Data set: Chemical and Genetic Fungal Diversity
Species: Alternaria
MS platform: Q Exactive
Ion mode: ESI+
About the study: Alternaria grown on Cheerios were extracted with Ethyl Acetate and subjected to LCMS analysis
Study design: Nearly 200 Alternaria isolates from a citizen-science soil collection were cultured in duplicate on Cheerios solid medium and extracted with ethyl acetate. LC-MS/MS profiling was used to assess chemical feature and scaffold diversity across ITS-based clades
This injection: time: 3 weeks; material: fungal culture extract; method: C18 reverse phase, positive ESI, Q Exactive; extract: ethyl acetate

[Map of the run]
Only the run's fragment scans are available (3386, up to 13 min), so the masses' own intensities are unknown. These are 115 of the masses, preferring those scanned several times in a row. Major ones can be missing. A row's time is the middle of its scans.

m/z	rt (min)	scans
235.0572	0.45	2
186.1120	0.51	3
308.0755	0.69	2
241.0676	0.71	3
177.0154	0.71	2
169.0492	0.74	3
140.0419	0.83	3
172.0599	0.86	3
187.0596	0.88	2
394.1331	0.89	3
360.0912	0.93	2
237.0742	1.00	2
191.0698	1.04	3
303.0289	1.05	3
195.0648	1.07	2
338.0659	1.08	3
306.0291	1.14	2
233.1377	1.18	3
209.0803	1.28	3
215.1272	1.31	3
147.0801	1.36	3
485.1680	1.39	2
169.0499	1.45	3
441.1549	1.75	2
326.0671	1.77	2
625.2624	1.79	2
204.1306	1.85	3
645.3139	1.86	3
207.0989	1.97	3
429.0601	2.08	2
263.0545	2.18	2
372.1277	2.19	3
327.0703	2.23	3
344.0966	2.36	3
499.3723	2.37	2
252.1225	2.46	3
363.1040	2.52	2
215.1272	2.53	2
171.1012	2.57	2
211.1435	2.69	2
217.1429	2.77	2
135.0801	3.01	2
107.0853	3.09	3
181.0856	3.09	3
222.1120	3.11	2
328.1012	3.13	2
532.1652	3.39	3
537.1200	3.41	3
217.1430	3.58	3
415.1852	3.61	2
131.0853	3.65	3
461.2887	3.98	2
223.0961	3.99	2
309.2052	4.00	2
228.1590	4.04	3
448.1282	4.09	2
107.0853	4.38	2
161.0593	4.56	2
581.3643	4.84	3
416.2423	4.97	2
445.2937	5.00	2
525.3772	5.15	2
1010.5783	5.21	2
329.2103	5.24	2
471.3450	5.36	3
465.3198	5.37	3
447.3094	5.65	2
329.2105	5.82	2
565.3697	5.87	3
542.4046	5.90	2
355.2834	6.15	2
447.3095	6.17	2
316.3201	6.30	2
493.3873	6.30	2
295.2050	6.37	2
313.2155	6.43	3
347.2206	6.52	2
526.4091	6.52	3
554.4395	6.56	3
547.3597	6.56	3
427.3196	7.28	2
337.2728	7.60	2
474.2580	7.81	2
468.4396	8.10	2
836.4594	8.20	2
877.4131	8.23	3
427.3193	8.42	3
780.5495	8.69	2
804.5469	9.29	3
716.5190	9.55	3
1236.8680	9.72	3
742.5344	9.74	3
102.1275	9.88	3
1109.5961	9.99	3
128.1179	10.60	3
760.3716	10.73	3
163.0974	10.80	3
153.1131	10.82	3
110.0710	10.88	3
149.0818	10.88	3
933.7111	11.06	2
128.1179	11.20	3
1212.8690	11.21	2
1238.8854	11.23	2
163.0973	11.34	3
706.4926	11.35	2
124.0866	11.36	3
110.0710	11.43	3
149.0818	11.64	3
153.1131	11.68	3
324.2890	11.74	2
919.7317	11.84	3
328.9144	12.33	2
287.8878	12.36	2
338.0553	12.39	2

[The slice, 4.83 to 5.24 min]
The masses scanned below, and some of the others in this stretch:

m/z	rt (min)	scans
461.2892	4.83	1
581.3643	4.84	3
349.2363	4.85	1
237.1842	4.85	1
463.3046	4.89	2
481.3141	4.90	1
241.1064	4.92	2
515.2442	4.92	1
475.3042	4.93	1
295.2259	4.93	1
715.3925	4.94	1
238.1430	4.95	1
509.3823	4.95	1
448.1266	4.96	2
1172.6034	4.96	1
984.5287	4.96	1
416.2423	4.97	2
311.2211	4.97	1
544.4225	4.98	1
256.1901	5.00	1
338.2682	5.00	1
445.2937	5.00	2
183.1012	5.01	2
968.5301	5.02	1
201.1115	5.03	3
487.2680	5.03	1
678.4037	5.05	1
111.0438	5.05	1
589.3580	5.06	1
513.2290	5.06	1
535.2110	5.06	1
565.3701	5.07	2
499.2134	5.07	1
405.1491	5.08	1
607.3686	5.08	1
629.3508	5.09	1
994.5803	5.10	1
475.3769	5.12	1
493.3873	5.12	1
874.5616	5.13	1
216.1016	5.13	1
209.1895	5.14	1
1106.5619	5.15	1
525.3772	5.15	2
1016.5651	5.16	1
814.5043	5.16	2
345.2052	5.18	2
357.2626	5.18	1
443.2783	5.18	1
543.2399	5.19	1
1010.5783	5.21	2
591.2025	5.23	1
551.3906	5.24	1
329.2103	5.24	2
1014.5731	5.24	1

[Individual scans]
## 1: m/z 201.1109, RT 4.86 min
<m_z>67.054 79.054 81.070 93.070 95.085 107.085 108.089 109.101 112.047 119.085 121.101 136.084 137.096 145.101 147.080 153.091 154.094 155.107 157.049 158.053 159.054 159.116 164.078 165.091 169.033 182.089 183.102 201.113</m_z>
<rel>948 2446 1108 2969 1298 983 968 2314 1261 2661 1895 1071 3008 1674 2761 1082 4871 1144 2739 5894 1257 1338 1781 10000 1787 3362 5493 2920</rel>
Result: Likely formula C10H16O4 ([M+H]+, ion C10H17O4+).
Peak assignments:
201.113 = C10H17O4+ precursor
183.102 = C10H15O3+ (loss of H2O)
165.091 = C10H13O2+ (loss of 2 H2O)
157.049 = C7H9O4+ (loss of C3H8)
155.107 = C9H15O2+ (loss of CH2O2)
153.091 = C9H13O2+ (loss of CH4O2)
147.080 = C10H11O+ (loss of 3 H2O)
137.096 = C9H13O+ (loss of CH2O2 + H2O)
119.085 = C9H11+
109.101 = C8H13+ (loss of C2H4O4)
107.085 = C8H11+ (loss of C2H6O4)
95.085 = C7H11+
93.070 = C7H9+
81.070 = C6H9+
79.054 = C6H7+
67.054 = C5H7+

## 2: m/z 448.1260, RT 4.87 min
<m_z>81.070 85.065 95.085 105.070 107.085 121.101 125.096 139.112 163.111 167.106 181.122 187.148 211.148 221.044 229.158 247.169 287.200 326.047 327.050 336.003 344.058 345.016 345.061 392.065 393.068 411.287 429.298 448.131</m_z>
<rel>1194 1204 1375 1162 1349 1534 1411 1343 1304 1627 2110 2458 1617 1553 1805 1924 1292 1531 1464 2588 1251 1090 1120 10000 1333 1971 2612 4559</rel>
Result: Fragments with one fitting formula: 167.106 C10H15O2+, 163.111 C11H15O+, 139.112 C9H15O+, 125.096 C8H13O+, 107.085 C8H11+, 105.070 C8H9+, 95.085 C7H11+, 85.065 C5H9O+, 81.070 C6H9+. Formula candidates: C18H28NO8P2+, score 0.13.

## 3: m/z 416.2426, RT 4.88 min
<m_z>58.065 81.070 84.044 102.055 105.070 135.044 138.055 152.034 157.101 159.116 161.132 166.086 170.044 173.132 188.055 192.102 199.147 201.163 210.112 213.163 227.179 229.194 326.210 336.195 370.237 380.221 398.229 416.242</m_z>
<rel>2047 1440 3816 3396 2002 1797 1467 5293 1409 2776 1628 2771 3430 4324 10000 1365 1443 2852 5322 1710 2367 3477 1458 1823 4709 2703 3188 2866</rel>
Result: Likely formula C24H33NO5 ([M+H]+, ion C24H34NO5+).
Peak assignments:
416.242 = C24H34NO5+ precursor
380.221 = C24H30NO3+ (loss of 2 H2O)
370.237 = C23H32NO3+ (loss of CH2O2)
336.195 = C22H26NO2+
326.210 = C21H28NO2+ (loss of C3H6O3)
229.194 = C17H25+
227.179 = C17H23+
213.163 = C16H21+
210.112 = C11H16NO3+
201.163 = C15H21+
199.147 = C15H19+
192.102 = C11H14NO2+
188.055 = C7H10NO5+
173.132 = C13H17+
170.044 = C7H8NO4+
166.086 = C9H12NO2+
161.132 = C12H17+
159.116 = C12H15+
157.101 = C12H13+
152.034 = C7H6NO3+
138.055 = C7H8NO2+
135.044 = C8H7O2+
105.070 = C8H9+
102.055 = C4H8NO2+
84.044 = C4H6NO+
81.070 = C6H9+
58.065 = C3H8N+

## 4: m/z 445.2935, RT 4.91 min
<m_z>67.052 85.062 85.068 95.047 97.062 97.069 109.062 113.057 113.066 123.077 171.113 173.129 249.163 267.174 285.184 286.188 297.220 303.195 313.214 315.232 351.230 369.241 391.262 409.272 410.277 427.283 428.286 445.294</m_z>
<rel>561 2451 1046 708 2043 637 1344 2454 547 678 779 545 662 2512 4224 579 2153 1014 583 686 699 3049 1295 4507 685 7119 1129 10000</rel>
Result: Likely formula C27H40O5 ([M+H]+, ion C27H41O5+).
Peak assignments:
445.294 = C27H41O5+ precursor
427.283 = C27H39O4+ (loss of H2O)
409.272 = C27H37O3+ (loss of 2 H2O)
391.262 = C27H35O2+ (loss of 3 H2O)
369.241 = C24H33O3+ (loss of C3H8O2)
351.230 = C24H31O2+
315.232 = C21H31O2+
313.214 = C21H29O2+
303.195 = C19H27O3+
297.220 = C21H29O+
285.184 = C19H25O2+
267.174 = C19H23O+

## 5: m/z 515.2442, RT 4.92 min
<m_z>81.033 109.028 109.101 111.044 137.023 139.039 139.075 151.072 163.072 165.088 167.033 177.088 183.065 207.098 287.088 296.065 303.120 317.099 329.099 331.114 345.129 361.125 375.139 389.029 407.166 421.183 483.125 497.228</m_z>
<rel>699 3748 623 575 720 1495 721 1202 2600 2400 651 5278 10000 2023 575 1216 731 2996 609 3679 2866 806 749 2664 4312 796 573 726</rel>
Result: Fragments with one fitting formula: 139.039 C7H7O3+, 111.044 C6H7O2+, 109.101 C8H13+, 109.028 C6H5O2+, 81.033 C5H5O+.

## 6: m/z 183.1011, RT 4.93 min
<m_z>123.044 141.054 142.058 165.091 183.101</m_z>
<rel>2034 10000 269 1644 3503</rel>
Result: Composition C10H15O3+; not identified further.
Peak assignments:
183.101 = C10H15O3+ precursor
165.091 = C10H13O2+ (loss of H2O)
141.054 = C7H9O3+ (loss of C3H6)
123.044 = C7H7O2+ (loss of C3H8O)

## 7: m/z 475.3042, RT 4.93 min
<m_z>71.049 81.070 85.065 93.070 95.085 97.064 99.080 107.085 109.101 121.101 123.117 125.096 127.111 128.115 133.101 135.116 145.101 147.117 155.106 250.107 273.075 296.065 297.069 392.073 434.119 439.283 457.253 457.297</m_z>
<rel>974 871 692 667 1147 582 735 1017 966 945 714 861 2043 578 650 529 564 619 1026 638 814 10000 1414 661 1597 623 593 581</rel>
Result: Best ion formula, uncertain: C28H43O6+. Much of the strong signal is not assigned to this ion.

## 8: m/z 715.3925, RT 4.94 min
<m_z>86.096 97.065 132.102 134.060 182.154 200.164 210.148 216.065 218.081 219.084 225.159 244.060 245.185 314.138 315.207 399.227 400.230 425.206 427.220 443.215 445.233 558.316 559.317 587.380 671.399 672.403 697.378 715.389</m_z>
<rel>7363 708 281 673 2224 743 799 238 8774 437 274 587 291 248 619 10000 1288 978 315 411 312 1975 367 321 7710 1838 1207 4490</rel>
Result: Fragments with one fitting formula: 97.065 C6H9O+, 86.096 C5H12N+. Commonly read as 86.096 (leucine or isoleucine immonium), though other structures fit.

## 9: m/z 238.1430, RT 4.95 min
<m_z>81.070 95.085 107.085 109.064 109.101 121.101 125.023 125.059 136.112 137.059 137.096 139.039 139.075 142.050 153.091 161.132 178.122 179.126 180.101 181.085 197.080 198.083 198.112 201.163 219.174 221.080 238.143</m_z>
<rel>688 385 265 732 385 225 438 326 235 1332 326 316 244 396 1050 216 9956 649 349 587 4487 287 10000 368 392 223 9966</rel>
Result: Best ion formula, uncertain: C13H20NO3+.
Peak assignments:
238.143 = C13H20NO3+ precursor
198.112 = C10H16NO3+ (loss of C3H4)
181.085 = C10H13O3+ (loss of C3H7N)
178.122 = C11H16NO+ (loss of C2H4O2)
153.091 = C9H13O2+ (loss of C4H7NO)
137.059 = C8H9O2+
125.023 = C6H5O3+
109.064 = C7H9O+
81.070 = C6H9+

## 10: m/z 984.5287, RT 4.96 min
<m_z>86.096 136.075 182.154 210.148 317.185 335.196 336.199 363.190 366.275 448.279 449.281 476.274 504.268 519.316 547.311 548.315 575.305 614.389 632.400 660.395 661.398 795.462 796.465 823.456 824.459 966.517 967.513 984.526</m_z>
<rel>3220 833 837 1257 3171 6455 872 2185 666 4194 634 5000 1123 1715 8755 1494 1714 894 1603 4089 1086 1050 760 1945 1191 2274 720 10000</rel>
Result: Precursor loses H2O to 966.517. Fragments with one fitting formula: 136.075 C8H10NO+, 86.096 C5H12N+. Commonly read as 86.096 (leucine or isoleucine immonium), though other structures fit.

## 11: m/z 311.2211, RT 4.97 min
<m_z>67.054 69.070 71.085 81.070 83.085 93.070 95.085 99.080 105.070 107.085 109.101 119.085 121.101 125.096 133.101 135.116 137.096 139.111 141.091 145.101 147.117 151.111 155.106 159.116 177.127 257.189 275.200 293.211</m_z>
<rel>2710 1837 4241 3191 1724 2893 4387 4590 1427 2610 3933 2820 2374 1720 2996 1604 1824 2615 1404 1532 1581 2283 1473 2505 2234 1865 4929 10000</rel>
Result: Composition C18H31O4+; not identified further.
Peak assignments:
293.211 = C18H29O3+ (loss of H2O)
275.200 = C18H27O2+ (loss of 2 H2O)
257.189 = C18H25O+ (loss of 3 H2O)
177.127 = C12H17O+
159.116 = C12H15+
155.106 = C9H15O2+
151.111 = C10H15O+
147.117 = C11H15+
145.101 = C11H13+
141.091 = C8H13O2+
139.111 = C9H15O+
137.096 = C9H13O+
135.116 = C10H15+
133.101 = C10H13+
125.096 = C8H13O+
119.085 = C9H11+
109.101 = C8H13+
107.085 = C8H11+
105.070 = C8H9+
99.080 = C6H11O+
95.085 = C7H11+
93.070 = C7H9+
83.085 = C6H11+
81.070 = C6H9+
71.085 = C5H11+
69.070 = C5H9+
67.054 = C5H7+

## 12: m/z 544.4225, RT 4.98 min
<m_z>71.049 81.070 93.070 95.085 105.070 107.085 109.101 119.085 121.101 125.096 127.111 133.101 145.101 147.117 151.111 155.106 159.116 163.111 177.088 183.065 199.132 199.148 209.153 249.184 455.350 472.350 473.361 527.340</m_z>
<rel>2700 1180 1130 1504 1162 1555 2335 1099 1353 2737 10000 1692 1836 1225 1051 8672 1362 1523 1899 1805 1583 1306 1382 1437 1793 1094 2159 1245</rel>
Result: Fragments with one fitting formula: 163.111 C11H15O+, 159.116 C12H15+, 155.106 C9H15O2+, 151.111 C10H15O+, 147.117 C11H15+, 145.101 C11H13+, 133.101 C10H13+, 127.111 C8H15O+, 125.096 C8H13O+, 119.085 C9H11+, 109.101 C8H13+, 107.085 C8H11+, 105.070 C8H9+, 95.085 C7H11+, 93.070 C7H9+, 81.070 C6H9+, 71.049 C4H7O+.

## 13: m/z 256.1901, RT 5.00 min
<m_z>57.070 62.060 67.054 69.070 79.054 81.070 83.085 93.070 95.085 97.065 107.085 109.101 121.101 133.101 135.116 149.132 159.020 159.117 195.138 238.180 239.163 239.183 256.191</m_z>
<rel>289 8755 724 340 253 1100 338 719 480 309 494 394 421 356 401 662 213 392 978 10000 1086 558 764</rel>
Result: Tentatively the lipid NAE 12:2;O (C14H25NO3, [M+H]+).
Peak assignments:
256.191 = C14H26NO3+ precursor
239.163 = C14H23O3+ (loss of NH3)
238.180 = C14H24NO2+ (loss of H2O)
195.138 = C12H19O2+ (loss of C2H7NO)
149.132 = C11H17+
135.116 = C10H15+
107.085 = C8H11+
95.085 = C7H11+
93.070 = C7H9+
81.070 = C6H9+
67.054 = C5H7+
62.060 = C2H8NO+

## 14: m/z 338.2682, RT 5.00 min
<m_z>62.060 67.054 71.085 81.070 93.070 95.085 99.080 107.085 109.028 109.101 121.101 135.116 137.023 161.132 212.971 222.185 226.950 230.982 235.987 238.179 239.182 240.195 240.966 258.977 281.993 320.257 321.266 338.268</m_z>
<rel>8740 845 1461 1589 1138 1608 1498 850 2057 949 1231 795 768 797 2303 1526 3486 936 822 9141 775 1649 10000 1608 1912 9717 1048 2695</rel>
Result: Composition C20H36NO3+; not identified further.
Peak assignments:
338.268 = C20H36NO3+ precursor
321.266 = C20H35NO2+•
320.257 = C20H34NO2+ (loss of H2O)
240.195 = C14H26NO2+ (loss of C6H10O)
238.179 = C14H24NO2+
222.185 = C14H24NO+
161.132 = C12H17+
137.023 = C7H5O3+
135.116 = C10H15+
109.101 = C8H13+
109.028 = C6H5O2+
107.085 = C8H11+
99.080 = C6H11O+
95.085 = C7H11+
93.070 = C7H9+
81.070 = C6H9+
71.085 = C5H11+
67.054 = C5H7+
62.060 = C2H8NO+

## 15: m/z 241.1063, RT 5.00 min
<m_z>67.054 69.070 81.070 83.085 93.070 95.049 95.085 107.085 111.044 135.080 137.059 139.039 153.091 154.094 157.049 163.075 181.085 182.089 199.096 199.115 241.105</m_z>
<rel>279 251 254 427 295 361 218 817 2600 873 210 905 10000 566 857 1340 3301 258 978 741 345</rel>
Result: Likely formula C12H16O5 ([M+H]+, ion C12H17O5+).
Peak assignments:
241.105 = C12H17O5+ precursor
199.096 = C10H15O4+ (loss of C2H2O)
181.085 = C10H13O3+ (loss of C2H4O2)
163.075 = C10H11O2+ (loss of C2H6O3)
157.049 = C7H9O4+ (loss of C5H8O)
153.091 = C9H13O2+ (loss of C3H4O3)
139.039 = C7H7O3+
135.080 = C9H11O+
111.044 = C6H7O2+
107.085 = C8H11+
83.085 = C6H11+

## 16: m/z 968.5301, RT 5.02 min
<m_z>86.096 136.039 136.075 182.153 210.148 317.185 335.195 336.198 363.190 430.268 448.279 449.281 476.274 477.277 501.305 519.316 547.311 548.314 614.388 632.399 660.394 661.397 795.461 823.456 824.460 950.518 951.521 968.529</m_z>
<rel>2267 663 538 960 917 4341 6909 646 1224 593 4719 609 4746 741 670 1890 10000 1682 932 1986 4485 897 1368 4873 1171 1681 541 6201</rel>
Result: Precursor loses H2O to 950.518. Fragments with one fitting formula: 136.075 C8H10NO+, 86.096 C5H12N+. Commonly read as 86.096 (leucine or isoleucine immonium), though other structures fit.

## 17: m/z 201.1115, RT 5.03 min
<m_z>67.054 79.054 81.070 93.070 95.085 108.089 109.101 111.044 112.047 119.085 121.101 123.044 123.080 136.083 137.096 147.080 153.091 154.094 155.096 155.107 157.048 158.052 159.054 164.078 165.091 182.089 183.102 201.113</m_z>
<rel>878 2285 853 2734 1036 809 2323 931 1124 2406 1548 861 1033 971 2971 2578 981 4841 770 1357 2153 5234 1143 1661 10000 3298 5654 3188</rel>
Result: Likely formula C10H16O4 ([M+H]+, ion C10H17O4+).
Peak assignments:
201.113 = C10H17O4+ precursor
183.102 = C10H15O3+ (loss of H2O)
165.091 = C10H13O2+ (loss of 2 H2O)
157.048 = C7H9O4+ (loss of C3H8)
155.107 = C9H15O2+ (loss of CH2O2)
153.091 = C9H13O2+ (loss of CH4O2)
147.080 = C10H11O+ (loss of 3 H2O)
137.096 = C9H13O+ (loss of CH2O2 + H2O)
123.080 = C8H11O+ (loss of C2H6O3)
123.044 = C7H7O2+
119.085 = C9H11+
111.044 = C6H7O2+ (loss of C4H10O2)
109.101 = C8H13+ (loss of C2H4O4)
95.085 = C7H11+
93.070 = C7H9+
81.070 = C6H9+
79.054 = C6H7+
67.054 = C5H7+

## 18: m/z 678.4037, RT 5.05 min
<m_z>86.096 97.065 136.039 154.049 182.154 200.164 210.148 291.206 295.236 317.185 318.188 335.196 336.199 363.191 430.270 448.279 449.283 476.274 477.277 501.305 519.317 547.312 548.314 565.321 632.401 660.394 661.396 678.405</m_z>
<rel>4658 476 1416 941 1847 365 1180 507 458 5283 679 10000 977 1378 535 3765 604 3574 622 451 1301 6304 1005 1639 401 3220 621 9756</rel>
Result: Precursor loses H2O to 660.394. Fragments with one fitting formula: 154.049 C7H8NO3+, 86.096 C5H12N+. Commonly read as 86.096 (leucine or isoleucine immonium), though other structures fit.

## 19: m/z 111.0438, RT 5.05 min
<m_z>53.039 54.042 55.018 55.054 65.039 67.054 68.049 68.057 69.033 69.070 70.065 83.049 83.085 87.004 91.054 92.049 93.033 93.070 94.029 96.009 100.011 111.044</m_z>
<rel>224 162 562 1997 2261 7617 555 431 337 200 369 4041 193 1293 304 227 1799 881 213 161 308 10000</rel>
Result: Composition C6H7O2+; not identified further.
Peak assignments:
111.044 = C6H7O2+ precursor
93.033 = C6H5O+ (loss of H2O)
83.049 = C5H7O+ (loss of CO)
69.033 = C4H5O+ (loss of C2H2O)
67.054 = C5H7+ (loss of CO2)
65.039 = C5H5+ (loss of CH2O2)
55.054 = C4H7+ (loss of C2O2)
55.018 = C3H3O+ (loss of C3H4O)

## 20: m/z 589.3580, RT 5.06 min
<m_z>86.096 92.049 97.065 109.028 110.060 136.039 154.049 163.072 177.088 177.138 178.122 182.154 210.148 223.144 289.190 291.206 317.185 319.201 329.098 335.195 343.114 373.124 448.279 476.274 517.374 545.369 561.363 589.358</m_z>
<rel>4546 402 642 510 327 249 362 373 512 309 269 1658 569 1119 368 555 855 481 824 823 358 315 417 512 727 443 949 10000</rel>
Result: Likely formula C31H48N4O7 ([M+H]+, ion C31H49N4O7+).
Peak assignments:
589.358 = C31H49N4O7+ precursor
561.363 = C30H49N4O6+ (loss of CO)
545.369 = C30H49N4O5+ (loss of CO2)
517.374 = C29H49N4O4+ (loss of C2O3)
476.274 = C25H38N3O6+
448.279 = C24H38N3O5+
335.195 = C18H27N2O4+
319.201 = C18H27N2O3+
317.185 = C18H25N2O3+
291.206 = C17H27N2O2+
289.190 = C17H25N2O2+
223.144 = C12H19N2O2+
210.148 = C12H20NO2+
182.154 = C11H20NO+
178.122 = C11H16NO+
177.138 = C11H17N2+
154.049 = C7H8NO3+
136.039 = C7H6NO2+
110.060 = C6H8NO+
109.028 = C6H5O2+
97.065 = C6H9O+
92.049 = C6H6N+
86.096 = C5H12N+

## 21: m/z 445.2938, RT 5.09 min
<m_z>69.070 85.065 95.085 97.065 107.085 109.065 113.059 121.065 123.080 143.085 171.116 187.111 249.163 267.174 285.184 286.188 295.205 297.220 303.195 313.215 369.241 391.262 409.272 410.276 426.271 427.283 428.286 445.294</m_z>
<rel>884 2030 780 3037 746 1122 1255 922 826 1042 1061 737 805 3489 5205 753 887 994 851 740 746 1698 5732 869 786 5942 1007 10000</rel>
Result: Composition C27H41O5+; not identified further.
Peak assignments:
445.294 = C27H41O5+ precursor
427.283 = C27H39O4+ (loss of H2O)
409.272 = C27H37O3+ (loss of 2 H2O)
391.262 = C27H35O2+ (loss of 3 H2O)
369.241 = C24H33O3+ (loss of C3H8O2)
313.215 = C21H29O2+
303.195 = C19H27O3+
297.220 = C21H29O+
295.205 = C21H27O+
285.184 = C19H25O2+
267.174 = C19H23O+
187.111 = C13H15O+
171.116 = C13H15+
143.085 = C11H11+
123.080 = C8H11O+
121.065 = C8H9O+
113.059 = C6H9O2+
109.065 = C7H9O+
107.085 = C8H11+
97.065 = C6H9O+
95.085 = C7H11+
85.065 = C5H9O+
69.070 = C5H9+

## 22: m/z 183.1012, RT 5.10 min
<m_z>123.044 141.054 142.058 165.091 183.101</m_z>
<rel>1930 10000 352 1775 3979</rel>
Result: Composition C10H15O3+; not identified further.
Peak assignments:
183.101 = C10H15O3+ precursor
165.091 = C10H13O2+ (loss of H2O)
141.054 = C7H9O3+ (loss of C3H6)
123.044 = C7H7O2+ (loss of C3H8O)

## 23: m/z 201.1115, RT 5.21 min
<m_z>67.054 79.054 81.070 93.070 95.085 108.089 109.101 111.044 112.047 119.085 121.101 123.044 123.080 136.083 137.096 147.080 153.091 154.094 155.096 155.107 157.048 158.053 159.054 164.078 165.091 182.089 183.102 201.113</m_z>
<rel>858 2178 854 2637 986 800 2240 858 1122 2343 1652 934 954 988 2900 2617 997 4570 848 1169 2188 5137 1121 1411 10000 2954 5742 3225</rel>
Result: Likely formula C10H16O4 ([M+H]+, ion C10H17O4+).
Peak assignments:
201.113 = C10H17O4+ precursor
183.102 = C10H15O3+ (loss of H2O)
165.091 = C10H13O2+ (loss of 2 H2O)
157.048 = C7H9O4+ (loss of C3H8)
155.107 = C9H15O2+ (loss of CH2O2)
153.091 = C9H13O2+ (loss of CH4O2)
147.080 = C10H11O+ (loss of 3 H2O)
137.096 = C9H13O+ (loss of CH2O2 + H2O)
123.080 = C8H11O+ (loss of C2H6O3)
123.044 = C7H7O2+
119.085 = C9H11+
111.044 = C6H7O2+ (loss of C4H10O2)
109.101 = C8H13+ (loss of C2H4O4)
95.085 = C7H11+
93.070 = C7H9+
81.070 = C6H9+
79.054 = C6H7+
67.054 = C5H7+

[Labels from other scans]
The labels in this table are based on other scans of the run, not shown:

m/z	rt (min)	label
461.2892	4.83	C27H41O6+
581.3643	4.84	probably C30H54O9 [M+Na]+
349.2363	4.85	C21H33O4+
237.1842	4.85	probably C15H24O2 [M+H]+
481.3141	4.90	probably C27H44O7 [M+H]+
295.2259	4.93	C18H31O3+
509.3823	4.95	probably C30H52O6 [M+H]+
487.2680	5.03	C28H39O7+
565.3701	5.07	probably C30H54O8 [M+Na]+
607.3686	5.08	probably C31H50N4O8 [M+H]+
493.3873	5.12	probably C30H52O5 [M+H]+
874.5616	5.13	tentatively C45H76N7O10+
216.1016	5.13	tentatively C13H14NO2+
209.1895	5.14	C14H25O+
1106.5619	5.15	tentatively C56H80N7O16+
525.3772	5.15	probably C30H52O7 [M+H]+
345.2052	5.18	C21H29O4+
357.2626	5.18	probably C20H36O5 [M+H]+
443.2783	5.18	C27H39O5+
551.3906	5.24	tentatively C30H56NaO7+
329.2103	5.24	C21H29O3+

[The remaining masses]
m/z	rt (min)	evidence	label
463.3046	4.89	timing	probably [M+H-H2O]+ of the molecule that gives 481.3141 (C27H44O7)
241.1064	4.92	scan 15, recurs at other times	probably C12H16O5 [M+H]+ (perhaps background, or a peak's tail)
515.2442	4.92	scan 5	unknown
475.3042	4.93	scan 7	tentatively C28H43O6+ (the spectrum may be mixed)
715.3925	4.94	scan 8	unknown
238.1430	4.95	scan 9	tentatively C13H20NO3+
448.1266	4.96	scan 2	unknown
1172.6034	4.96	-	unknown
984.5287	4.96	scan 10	unknown
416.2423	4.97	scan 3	probably C24H33NO5 [M+H]+
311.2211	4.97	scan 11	C18H31O4+
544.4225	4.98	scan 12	unknown
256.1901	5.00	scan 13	tentatively NAE 12:2;O, C14H25NO3 [M+H]+
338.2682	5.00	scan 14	C20H36NO3+
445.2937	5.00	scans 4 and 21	probably C27H40O5 [M+H]+
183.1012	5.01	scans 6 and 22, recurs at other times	C10H15O3+ (perhaps background, or a peak's tail)
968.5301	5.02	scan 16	unknown
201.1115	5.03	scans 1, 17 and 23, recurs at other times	probably C10H16O4 [M+H]+ (perhaps background, or a peak's tail)
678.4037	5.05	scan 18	unknown
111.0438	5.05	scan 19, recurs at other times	C6H7O2+ (perhaps background, or a peak's tail)
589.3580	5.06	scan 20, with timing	probably [M+H-H2O]+ of the molecule that gives 607.3686 (C31H50N4O8)
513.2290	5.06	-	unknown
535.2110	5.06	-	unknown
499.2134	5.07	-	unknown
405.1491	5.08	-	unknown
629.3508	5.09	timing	probably [M+Na]+ of the molecule that gives 607.3686 (C31H50N4O8)
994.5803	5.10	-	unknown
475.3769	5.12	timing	probably [M+H-H2O]+ of the molecule that gives 493.3873 (C30H52O5)
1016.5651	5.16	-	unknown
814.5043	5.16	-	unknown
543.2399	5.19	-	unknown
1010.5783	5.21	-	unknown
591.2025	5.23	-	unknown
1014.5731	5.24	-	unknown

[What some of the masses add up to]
- At 4.90 min, 2 masses probably come from one molecule, C27H44O7: 481.3141 [M+H]+ and 463.3046 [M+H-H2O]+.
- At 5.08 min, 3 masses probably come from one molecule, C31H50N4O8: 607.3686 [M+H]+, 629.3508 [M+Na]+ and 589.3580 [M+H-H2O]+.
- At 5.12 min, 2 masses probably come from one molecule, C30H52O5: 493.3873 [M+H]+ and 475.3769 [M+H-H2O]+.